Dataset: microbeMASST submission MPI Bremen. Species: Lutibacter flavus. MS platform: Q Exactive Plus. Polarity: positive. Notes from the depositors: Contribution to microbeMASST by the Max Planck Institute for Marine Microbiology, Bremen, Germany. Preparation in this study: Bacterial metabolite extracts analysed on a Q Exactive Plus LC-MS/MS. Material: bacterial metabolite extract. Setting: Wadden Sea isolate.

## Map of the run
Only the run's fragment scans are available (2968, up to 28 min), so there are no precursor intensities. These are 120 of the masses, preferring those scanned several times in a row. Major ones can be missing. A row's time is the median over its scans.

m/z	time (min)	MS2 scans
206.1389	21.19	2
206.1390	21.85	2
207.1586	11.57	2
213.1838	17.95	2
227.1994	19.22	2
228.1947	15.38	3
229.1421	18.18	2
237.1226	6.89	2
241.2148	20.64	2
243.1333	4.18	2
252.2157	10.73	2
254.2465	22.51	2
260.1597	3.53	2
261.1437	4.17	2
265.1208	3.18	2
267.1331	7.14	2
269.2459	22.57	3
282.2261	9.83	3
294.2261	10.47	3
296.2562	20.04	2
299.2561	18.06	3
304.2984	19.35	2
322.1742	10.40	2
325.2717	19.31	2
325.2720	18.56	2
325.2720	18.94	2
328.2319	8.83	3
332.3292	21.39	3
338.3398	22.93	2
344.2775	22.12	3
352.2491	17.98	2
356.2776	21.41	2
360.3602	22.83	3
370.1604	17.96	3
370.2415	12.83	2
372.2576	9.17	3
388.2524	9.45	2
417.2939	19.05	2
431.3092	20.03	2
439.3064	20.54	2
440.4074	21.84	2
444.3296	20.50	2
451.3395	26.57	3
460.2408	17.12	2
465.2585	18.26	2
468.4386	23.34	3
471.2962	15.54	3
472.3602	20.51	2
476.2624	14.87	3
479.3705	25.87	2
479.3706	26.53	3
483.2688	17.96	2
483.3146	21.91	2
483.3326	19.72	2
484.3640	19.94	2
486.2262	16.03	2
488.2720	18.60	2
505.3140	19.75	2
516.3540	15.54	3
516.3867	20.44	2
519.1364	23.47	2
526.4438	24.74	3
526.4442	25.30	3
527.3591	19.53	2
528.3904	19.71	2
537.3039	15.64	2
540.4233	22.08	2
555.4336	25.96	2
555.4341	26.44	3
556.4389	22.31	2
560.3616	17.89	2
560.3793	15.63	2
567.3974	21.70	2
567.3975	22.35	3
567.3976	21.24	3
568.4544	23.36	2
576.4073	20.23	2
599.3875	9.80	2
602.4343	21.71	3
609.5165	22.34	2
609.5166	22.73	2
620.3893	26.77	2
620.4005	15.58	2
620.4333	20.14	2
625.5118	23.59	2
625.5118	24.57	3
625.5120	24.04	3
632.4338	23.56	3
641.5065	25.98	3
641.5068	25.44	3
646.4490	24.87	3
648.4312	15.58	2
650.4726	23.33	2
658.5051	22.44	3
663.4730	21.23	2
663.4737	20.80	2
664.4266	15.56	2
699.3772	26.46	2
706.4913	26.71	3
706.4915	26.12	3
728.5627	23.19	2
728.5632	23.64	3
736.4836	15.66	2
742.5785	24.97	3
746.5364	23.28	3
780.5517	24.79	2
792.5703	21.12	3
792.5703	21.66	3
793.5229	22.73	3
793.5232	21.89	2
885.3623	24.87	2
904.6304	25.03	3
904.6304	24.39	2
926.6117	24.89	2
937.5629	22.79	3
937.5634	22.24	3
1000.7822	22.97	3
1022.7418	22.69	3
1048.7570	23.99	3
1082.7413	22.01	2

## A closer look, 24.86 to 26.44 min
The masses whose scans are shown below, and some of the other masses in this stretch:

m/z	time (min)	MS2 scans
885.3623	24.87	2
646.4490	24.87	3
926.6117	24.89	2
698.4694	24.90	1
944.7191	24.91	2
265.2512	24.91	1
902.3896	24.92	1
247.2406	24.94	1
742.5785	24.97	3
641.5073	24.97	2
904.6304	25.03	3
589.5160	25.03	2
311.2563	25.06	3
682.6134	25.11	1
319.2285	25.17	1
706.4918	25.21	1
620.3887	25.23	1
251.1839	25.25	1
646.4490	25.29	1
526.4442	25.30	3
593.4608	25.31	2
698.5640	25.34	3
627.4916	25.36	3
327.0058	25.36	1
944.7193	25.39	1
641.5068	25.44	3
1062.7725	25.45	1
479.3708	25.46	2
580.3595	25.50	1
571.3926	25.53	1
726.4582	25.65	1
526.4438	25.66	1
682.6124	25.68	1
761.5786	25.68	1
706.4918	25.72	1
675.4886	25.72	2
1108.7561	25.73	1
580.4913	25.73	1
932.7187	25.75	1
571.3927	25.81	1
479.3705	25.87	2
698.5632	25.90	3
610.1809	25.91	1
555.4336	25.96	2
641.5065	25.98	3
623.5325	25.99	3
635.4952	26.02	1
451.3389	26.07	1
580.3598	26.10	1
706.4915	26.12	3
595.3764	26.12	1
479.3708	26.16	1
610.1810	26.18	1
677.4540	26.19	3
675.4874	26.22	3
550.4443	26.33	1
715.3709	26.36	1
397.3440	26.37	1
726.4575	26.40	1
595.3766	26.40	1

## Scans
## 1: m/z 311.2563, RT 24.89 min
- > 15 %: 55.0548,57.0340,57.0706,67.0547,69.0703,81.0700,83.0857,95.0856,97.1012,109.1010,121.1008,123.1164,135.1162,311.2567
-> The ion is C19H35O3+. May be an in-source fragment.
Assigned peaks:
  55.0548 C4H7+
  57.0340 C3H5O+
  57.0706 C4H9+
  67.0547 C5H7+
  69.0703 C5H9+
  81.0700 C6H9+
  83.0857 C6H11+
  95.0856 C7H11+
  97.1012 C7H13+
  109.1010 C8H13+
  121.1008 C9H13+
  123.1164 C9H15+
  135.1162 C10H15+
  311.2567 C19H35O3+ precursor

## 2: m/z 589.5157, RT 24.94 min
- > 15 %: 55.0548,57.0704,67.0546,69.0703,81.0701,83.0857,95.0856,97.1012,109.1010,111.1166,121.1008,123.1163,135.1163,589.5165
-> Likely formula C38H70O5 ([M+H-H2O]+, ion C38H69O4+).
Assigned peaks:
  55.0548 C4H7+
  57.0704 C4H9+
  67.0546 C5H7+
  69.0703 C5H9+
  81.0701 C6H9+
  83.0857 C6H11+
  95.0856 C7H11+
  97.1012 C7H13+
  109.1010 C8H13+
  111.1166 C8H15+
  121.1008 C9H13+
  123.1163 C9H15+
  135.1163 C10H15+
  589.5165 C38H69O4+ precursor

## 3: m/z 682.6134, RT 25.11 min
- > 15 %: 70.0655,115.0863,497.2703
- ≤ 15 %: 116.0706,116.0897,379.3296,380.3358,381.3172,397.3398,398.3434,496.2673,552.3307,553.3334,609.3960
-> [M+H]+ of C41H80N2O5; a weak lead is 5-amino-2-(9-tridecanoyloxytricosanoylamino)pentanoic acid, CCCCCCCCCCCCCCC(CCCCCCCC(=O)NC(CCCN)C(=O)O)OC(=O)CCCCCCCCCCCC or something close to it. What was isolated is the M+1 isotope of that ion.

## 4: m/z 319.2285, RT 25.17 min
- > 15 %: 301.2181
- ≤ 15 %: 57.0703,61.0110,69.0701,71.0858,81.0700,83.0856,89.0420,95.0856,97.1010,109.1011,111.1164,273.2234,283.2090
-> C17H35O3S+ fits the precursor's mass; [M+H]+ of C17H34O3S. Structure not assigned.
Assigned peaks:
  61.0110 C2H5S+
  69.0701 C5H9+
  81.0700 C6H9+
  83.0856 C6H11+
  97.1010 C7H13+
  109.1011 C8H13+
  111.1164 C8H15+
  273.2234 C16H33OS+
  301.2181 C17H33O2S+

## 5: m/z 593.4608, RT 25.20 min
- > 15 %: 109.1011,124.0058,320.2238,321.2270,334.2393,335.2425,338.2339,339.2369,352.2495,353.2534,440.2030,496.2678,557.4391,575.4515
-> Likely formula C32H65NO6S ([M+H]+, ion C32H66NO6S+). What was isolated is the M+1 isotope of that ion.

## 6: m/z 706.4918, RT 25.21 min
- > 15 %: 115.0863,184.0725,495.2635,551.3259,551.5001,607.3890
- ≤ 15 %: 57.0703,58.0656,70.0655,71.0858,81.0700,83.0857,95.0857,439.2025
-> By mass alone: 115.0863 C5H11N2O+, 95.0857 C7H11+, 83.0857 C6H11+, 70.0655 C4H8N+, 58.0656 C3H8N+.

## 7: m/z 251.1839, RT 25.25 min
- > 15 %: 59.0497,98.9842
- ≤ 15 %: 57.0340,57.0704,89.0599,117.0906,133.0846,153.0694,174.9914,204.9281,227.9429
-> The ion is C12H27O5+. Much of the strong signal is not assigned to this ion.

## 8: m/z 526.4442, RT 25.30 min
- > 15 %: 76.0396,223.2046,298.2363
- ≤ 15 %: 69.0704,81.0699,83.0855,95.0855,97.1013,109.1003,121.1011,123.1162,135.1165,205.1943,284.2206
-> The ion is C31H60NO5+.
Assigned peaks:
  76.0396 C2H6NO2+
  83.0855 C6H11+
  95.0855 C7H11+
  97.1013 C7H13+
  121.1011 C9H13+
  123.1162 C9H15+
  135.1165 C10H15+
  205.1943 C15H25+
  223.2046 C15H27O+
  284.2206 C16H30NO3+
  298.2363 C17H32NO3+

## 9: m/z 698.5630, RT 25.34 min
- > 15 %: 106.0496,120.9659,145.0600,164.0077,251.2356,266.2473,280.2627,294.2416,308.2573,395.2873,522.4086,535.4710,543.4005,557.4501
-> The ion is C39H76N3O7+. Class: Carboxylic acids and derivatives.
Assigned peaks:
  106.0496 C3H8NO3+
  145.0600 C5H9N2O3+
  251.2356 C17H31O+
  266.2473 C17H32NO+
  280.2627 C18H34NO+
  294.2416 C18H32NO2+
  308.2573 C19H34NO2+
  522.4086 C26H56N3O7+
  535.4710 C34H63O4+
  543.4005 C29H55N2O7+
  557.4501 C31H61N2O6+

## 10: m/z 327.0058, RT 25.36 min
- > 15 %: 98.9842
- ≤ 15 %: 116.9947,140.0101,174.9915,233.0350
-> Best ion formula, uncertain: C9H19Cl3O4P+.

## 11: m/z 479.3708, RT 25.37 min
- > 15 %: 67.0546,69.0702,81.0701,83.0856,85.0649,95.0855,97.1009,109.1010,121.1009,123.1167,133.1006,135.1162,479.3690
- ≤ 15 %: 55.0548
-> The ion is C29H51O5+.
Assigned peaks:
  55.0548 C4H7+
  67.0546 C5H7+
  69.0702 C5H9+
  81.0701 C6H9+
  83.0856 C6H11+
  85.0649 C5H9O+
  95.0855 C7H11+
  97.1009 C7H13+
  109.1010 C8H13+
  121.1009 C9H13+
  123.1167 C9H15+
  133.1006 C10H13+
  135.1162 C10H15+
  479.3690 C29H51O5+ precursor

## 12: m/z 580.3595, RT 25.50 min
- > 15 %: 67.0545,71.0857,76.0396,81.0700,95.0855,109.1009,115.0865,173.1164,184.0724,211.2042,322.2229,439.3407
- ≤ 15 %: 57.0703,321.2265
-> The ion is C28H55NO9P+. Class: Glycerophospholipids.
Assigned peaks:
  57.0703 C4H9+
  67.0545 C5H7+
  71.0857 C5H11+
  76.0396 C2H6NO2+
  81.0700 C6H9+
  95.0855 C7H11+
  109.1009 C8H13+
  173.1164 C9H17O3+
  184.0724 C5H15NO4P+
  321.2265 C16H33O6+
  322.2229 C15H32NO6+
  439.3407 C26H47O5+

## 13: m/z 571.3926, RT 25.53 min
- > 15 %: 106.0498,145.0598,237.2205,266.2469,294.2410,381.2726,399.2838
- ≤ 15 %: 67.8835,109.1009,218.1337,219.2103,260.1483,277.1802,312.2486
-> Likely formula C30H54N2O8 ([M+H]+, ion C30H55N2O8+). Class: Carboxylic acids and derivatives.
Assigned peaks:
  106.0498 C3H8NO3+
  109.1009 C8H13+
  145.0598 C5H9N2O3+
  219.2103 C16H27+
  237.2205 C16H29O+
  260.1483 C12H22NO5+
  266.2469 C17H32NO+
  277.1802 C17H25O3+
  381.2726 C21H37N2O4+
  399.2838 C21H39N2O5+

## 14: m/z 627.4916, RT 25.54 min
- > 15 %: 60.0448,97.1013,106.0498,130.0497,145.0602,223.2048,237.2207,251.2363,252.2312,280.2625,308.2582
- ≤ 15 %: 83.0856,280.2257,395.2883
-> [M+H]+ of C35H66N2O7; a weak lead is CCCCCCCCCCCCCCCCCC(=O)OC(CCCCC)CCCCCC(=O)NCC(=O)NC(CO)C(=O)O or something close to it.
Assigned peaks:
  60.0448 C2H6NO+
  83.0856 C6H11+
  97.1013 C7H13+
  106.0498 C3H8NO3+
  130.0497 C5H8NO3+
  145.0602 C5H9N2O3+
  223.2048 C15H27O+
  237.2207 C16H29O+
  251.2363 C17H31O+
  252.2312 C16H30NO+
  280.2257 C17H30NO2+
  280.2625 C18H34NO+
  308.2582 C19H34NO2+
  395.2883 C22H39N2O4+

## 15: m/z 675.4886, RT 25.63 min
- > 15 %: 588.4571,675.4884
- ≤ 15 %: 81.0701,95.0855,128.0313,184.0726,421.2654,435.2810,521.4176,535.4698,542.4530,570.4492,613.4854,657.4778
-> [M+Na]+ of C37H68N2O7; a weak lead is CC(C)CCCCCCCC=CCCC(=O)OC(CCCCCCCCCCCC(C)C)CC(=O)NCC(=O)NC(CO)C(=O)O or something close to it.
Chance of each structure for C37H68N2O7 [M+Na]+:
  CC(C)CCCCCCCC=CCCC(=O)OC(CCCCCCCCCCCC(C)C)CC(=O)NCC(=O)NC(CO)C(=O)O 0.31
  CCCCCCC=CCCCCCCCC(=O)OC(CCCCCCCC)CCCCCCC(=O)NCC(=O)NC(CO)C(=O)O 0.09
  CCCCCCCC=CC(CCCCCCC(=O)NCC(=O)NC(CO)C(=O)O)OC(=O)CCCCCCCCCCCCCC 0.07
  CCCCCC=CCCCCCCCC(=O)OC(CCCCCCCC)CCCCCCCC(=O)NCC(=O)NC(CO)C(=O)O 0.04
  not listed 0.49
Assigned peaks:
  81.0701 C6H9+
  95.0855 C7H11+
  128.0313 C3H7NNaO3+
  421.2654 C21H38N2NaO5+
  435.2810 C22H40N2NaO5+
  542.4530 C33H61NNaO3+
  588.4571 C34H63NNaO5+
  657.4778 C37H66N2NaO6+
  675.4884 C37H68N2NaO7+ precursor

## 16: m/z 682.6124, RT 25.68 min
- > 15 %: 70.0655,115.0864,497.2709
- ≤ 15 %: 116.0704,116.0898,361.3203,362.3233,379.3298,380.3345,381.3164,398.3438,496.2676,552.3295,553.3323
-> By mass alone: 116.0704 C5H10NO2+, 115.0864 C5H11N2O+, 70.0655 C4H8N+. Possible markers: 70.0655 (proline immonium).

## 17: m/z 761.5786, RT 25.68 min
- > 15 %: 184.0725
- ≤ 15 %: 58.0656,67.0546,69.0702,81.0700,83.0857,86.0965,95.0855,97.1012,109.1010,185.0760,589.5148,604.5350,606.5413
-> Best ion formula, uncertain: C41H82N2O8P+.
Assigned peaks:
  58.0656 C3H8N+
  67.0546 C5H7+
  69.0702 C5H9+
  81.0700 C6H9+
  83.0857 C6H11+
  86.0965 C5H12N+
  95.0855 C7H11+
  97.1012 C7H13+
  109.1010 C8H13+
  184.0725 C5H15NO4P+

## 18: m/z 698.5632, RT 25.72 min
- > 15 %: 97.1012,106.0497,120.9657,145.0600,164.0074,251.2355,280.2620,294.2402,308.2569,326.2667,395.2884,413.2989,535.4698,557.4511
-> The ion is C39H76N3O7+.
Assigned peaks:
  97.1012 C7H13+
  106.0497 C3H8NO3+
  145.0600 C5H9N2O3+
  280.2620 C18H34NO+
  308.2569 C19H34NO2+
  395.2884 C22H39N2O4+
  413.2989 C22H41N2O5+
  557.4511 C31H61N2O6+

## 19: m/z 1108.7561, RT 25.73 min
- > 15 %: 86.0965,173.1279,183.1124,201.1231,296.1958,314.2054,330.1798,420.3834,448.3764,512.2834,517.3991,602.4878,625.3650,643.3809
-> By mass alone: 173.1279 C8H17N2O2+, 86.0965 C5H12N+. Possible markers: 86.0965 (leucine or isoleucine immonium).

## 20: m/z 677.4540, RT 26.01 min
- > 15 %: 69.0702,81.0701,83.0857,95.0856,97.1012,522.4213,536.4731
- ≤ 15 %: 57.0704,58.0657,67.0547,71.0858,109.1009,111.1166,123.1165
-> By mass alone: 123.1165 C9H15+, 111.1166 C8H15+, 109.1009 C8H13+, 97.1012 C7H13+, 95.0856 C7H11+, 83.0857 C6H11+, 81.0701 C6H9+, 71.0858 C5H11+, 69.0702 C5H9+, 67.0547 C5H7+, 58.0657 C3H8N+, 57.0704 C4H9+.

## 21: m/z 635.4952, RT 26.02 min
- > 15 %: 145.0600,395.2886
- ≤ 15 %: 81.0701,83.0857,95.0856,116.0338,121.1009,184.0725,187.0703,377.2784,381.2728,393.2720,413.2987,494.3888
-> Best ion formula, uncertain: C37H67N2O6+.
Assigned peaks:
  81.0701 C6H9+
  116.0338 C4H6NO3+
  145.0600 C5H9N2O3+
  381.2728 C21H37N2O4+
  395.2886 C22H39N2O4+
  413.2987 C22H41N2O5+

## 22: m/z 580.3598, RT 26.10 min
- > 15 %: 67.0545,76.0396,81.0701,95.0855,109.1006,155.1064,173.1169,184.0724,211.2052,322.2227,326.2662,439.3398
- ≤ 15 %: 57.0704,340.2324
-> Best ion formula, uncertain: C28H55NO9P+.
Assigned peaks:
  57.0704 C4H9+
  67.0545 C5H7+
  76.0396 C2H6NO2+
  81.0701 C6H9+
  95.0855 C7H11+
  109.1006 C8H13+
  155.1064 C9H15O2+
  173.1169 C9H17O3+
  184.0724 C5H15NO4P+
  211.2052 C14H27O+
  322.2227 C15H32NO6+
  439.3398 C26H47O5+

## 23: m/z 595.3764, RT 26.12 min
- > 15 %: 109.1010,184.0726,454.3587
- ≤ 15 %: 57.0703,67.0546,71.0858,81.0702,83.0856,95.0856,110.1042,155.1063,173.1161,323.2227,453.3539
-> The ion is C29H57NO9P+. What was isolated is the M+1 isotope of that ion.

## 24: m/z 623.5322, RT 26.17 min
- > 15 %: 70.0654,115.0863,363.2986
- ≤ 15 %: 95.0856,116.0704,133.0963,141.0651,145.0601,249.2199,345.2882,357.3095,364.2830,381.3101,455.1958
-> Likely formula C37H70N2O5 ([M+H]+, ion C37H71N2O5+).
Chance of each structure for C37H70N2O5 [M+H]+:
  CCCCCCCC=CC(CCCCCCC(=O)NC(CCCN)C(=O)O)OC(=O)CCCCCCCCCCCCCC 0.16
  CCCCCCC=CCCCCCCCC(=O)OC(CCCCCCCC)CCCCCCC(=O)NC(CCCN)C(=O)O 0.06
  CCCCCCCCC=CCCCC(CCCCCCCC(=O)NC(CCCN)C(=O)O)OC(=O)CCCCCCCCC 0.05
  not listed 0.73
Assigned peaks:
  70.0654 C4H8N+
  115.0863 C5H11N2O+
  116.0704 C5H10NO2+
  145.0601 C5H9N2O3+
  357.3095 C20H41N2O3+
  363.2986 C22H39N2O2+
  364.2830 C22H38NO3+
  381.3101 C22H41N2O3+

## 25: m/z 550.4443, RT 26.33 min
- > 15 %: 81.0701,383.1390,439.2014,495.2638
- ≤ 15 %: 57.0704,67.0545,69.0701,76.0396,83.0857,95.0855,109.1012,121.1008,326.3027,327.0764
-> By mass alone: 121.1008 C9H13+, 109.1012 C8H13+, 95.0855 C7H11+, 83.0857 C6H11+, 81.0701 C6H9+, 76.0396 C2H6NO2+, 69.0701 C5H9+, 67.0545 C5H7+, 57.0704 C4H9+.

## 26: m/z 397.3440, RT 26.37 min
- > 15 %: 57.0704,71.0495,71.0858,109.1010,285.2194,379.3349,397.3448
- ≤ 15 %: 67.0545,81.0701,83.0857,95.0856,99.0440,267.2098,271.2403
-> The ion is C28H45O+. Class: Steroids and steroid derivatives.
Assigned peaks:
  57.0704 C4H9+
  67.0545 C5H7+
  71.0495 C4H7O+
  71.0858 C5H11+
  81.0701 C6H9+
  83.0857 C6H11+
  95.0856 C7H11+
  109.1010 C8H13+
  267.2098 C20H27+
  379.3349 C28H43+
  397.3448 C28H45O+ precursor

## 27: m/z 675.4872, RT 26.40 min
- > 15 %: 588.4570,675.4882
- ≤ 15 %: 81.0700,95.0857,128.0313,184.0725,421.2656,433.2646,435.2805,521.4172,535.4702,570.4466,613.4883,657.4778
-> Mass differences fit H2O to 657.4778. By mass alone: 95.0857 C7H11+, 81.0700 C6H9+. Tentative formulas, best first: C37H68N2NaO7+ 0.38.

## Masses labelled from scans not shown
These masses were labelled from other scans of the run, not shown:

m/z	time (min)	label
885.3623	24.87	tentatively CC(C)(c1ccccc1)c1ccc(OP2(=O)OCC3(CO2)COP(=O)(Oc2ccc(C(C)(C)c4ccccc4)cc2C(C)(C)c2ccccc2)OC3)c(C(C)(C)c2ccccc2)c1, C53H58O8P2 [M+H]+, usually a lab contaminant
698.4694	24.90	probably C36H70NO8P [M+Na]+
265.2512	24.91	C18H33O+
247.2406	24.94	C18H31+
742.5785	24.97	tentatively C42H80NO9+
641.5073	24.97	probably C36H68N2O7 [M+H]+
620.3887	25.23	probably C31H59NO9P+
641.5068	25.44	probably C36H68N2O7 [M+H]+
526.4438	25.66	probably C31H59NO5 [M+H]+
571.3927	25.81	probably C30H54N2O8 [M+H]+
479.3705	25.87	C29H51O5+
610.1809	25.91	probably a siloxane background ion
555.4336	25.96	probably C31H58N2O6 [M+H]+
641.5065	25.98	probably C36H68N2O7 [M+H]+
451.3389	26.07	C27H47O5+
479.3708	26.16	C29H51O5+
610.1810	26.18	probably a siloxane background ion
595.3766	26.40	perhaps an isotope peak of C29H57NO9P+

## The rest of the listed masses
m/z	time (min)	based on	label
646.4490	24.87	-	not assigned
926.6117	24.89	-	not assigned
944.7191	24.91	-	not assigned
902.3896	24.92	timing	probably [M+NH4]+ of the molecule that gives 885.3623 (C53H58O8P2), usually a lab contaminant
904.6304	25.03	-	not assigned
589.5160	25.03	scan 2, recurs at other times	probably C38H70O5 [M+H-H2O]+ (perhaps background, or a peak's tail)
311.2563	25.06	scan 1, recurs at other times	C19H35O3+ (perhaps background, or a peak's tail)
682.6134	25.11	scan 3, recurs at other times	perhaps an isotope peak of C41H81N2O5+ (perhaps background, or a peak's tail)
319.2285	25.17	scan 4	probably C17H34O3S [M+H]+
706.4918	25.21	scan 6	not assigned
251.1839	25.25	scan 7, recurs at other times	probably C12H27O5+ (the spectrum may be mixed) (perhaps background, or a peak's tail)
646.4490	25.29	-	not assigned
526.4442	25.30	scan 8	C31H60NO5+
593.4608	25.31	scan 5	perhaps an isotope peak of C32H66NO6S+
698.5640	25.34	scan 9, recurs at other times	C39H76N3O7+ (perhaps background, or a peak's tail)
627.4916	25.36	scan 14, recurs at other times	tentatively CCCCCCCCCCCCCCCCCC(=O)OC(CCCCC)CCCCCC(=O)NCC(=O)NC(CO)C(=O)O or an isomer, C35H66N2O7 [M+H]+ (perhaps background, or a peak's tail)
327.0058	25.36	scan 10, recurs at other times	tentatively C9H19Cl3O4P+ (perhaps background, or a peak's tail)
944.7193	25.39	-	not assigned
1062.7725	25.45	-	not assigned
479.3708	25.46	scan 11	C29H51O5+
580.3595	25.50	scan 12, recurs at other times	C28H55NO9P+ (perhaps background, or a peak's tail)
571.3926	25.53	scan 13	probably C30H54N2O8 [M+H]+
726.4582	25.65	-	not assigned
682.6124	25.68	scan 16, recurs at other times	not assigned (perhaps background, or a peak's tail)
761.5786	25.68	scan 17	tentatively C41H82N2O8P+
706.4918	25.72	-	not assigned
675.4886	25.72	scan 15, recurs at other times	tentatively CC(C)CCCCCCCC=CCCC(=O)OC(CCCCCCCCCCCC(C)C)CC(=O)NCC(=O)NC(CO)C(=O)O or an isomer, C37H68N2O7 [M+Na]+ (perhaps background, or a peak's tail)
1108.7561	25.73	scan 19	not assigned
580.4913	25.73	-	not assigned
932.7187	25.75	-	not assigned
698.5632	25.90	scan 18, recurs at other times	C39H76N3O7+ (perhaps background, or a peak's tail)
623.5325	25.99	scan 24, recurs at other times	probably C37H70N2O5 [M+H]+ (perhaps background, or a peak's tail)
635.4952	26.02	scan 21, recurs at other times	tentatively C37H67N2O6+ (perhaps background, or a peak's tail)
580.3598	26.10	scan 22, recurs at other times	tentatively C28H55NO9P+ (perhaps background, or a peak's tail)
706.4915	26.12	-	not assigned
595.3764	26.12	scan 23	perhaps an isotope peak of C29H57NO9P+
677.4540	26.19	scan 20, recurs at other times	not assigned (perhaps background, or a peak's tail)
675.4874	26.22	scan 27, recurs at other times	not assigned (perhaps background, or a peak's tail)
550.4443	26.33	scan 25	not assigned
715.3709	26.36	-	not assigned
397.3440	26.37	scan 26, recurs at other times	C28H45O+ (perhaps background, or a peak's tail)
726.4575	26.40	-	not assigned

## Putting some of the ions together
- At 24.87 min, 2 masses probably come from one molecule, tentatively CC(C)(c1ccccc1)c1ccc(OP2(=O)OCC3(CO2)COP(=O)(Oc2ccc(C(C)(C)c4ccccc4)cc2C(C)(C)c2ccccc2)OC3)c(C(C)(C)c2ccccc2)c1 (C53H58O8P2), usually a lab contaminant: 885.3623 [M+H]+ and 902.3896 [M+NH4]+.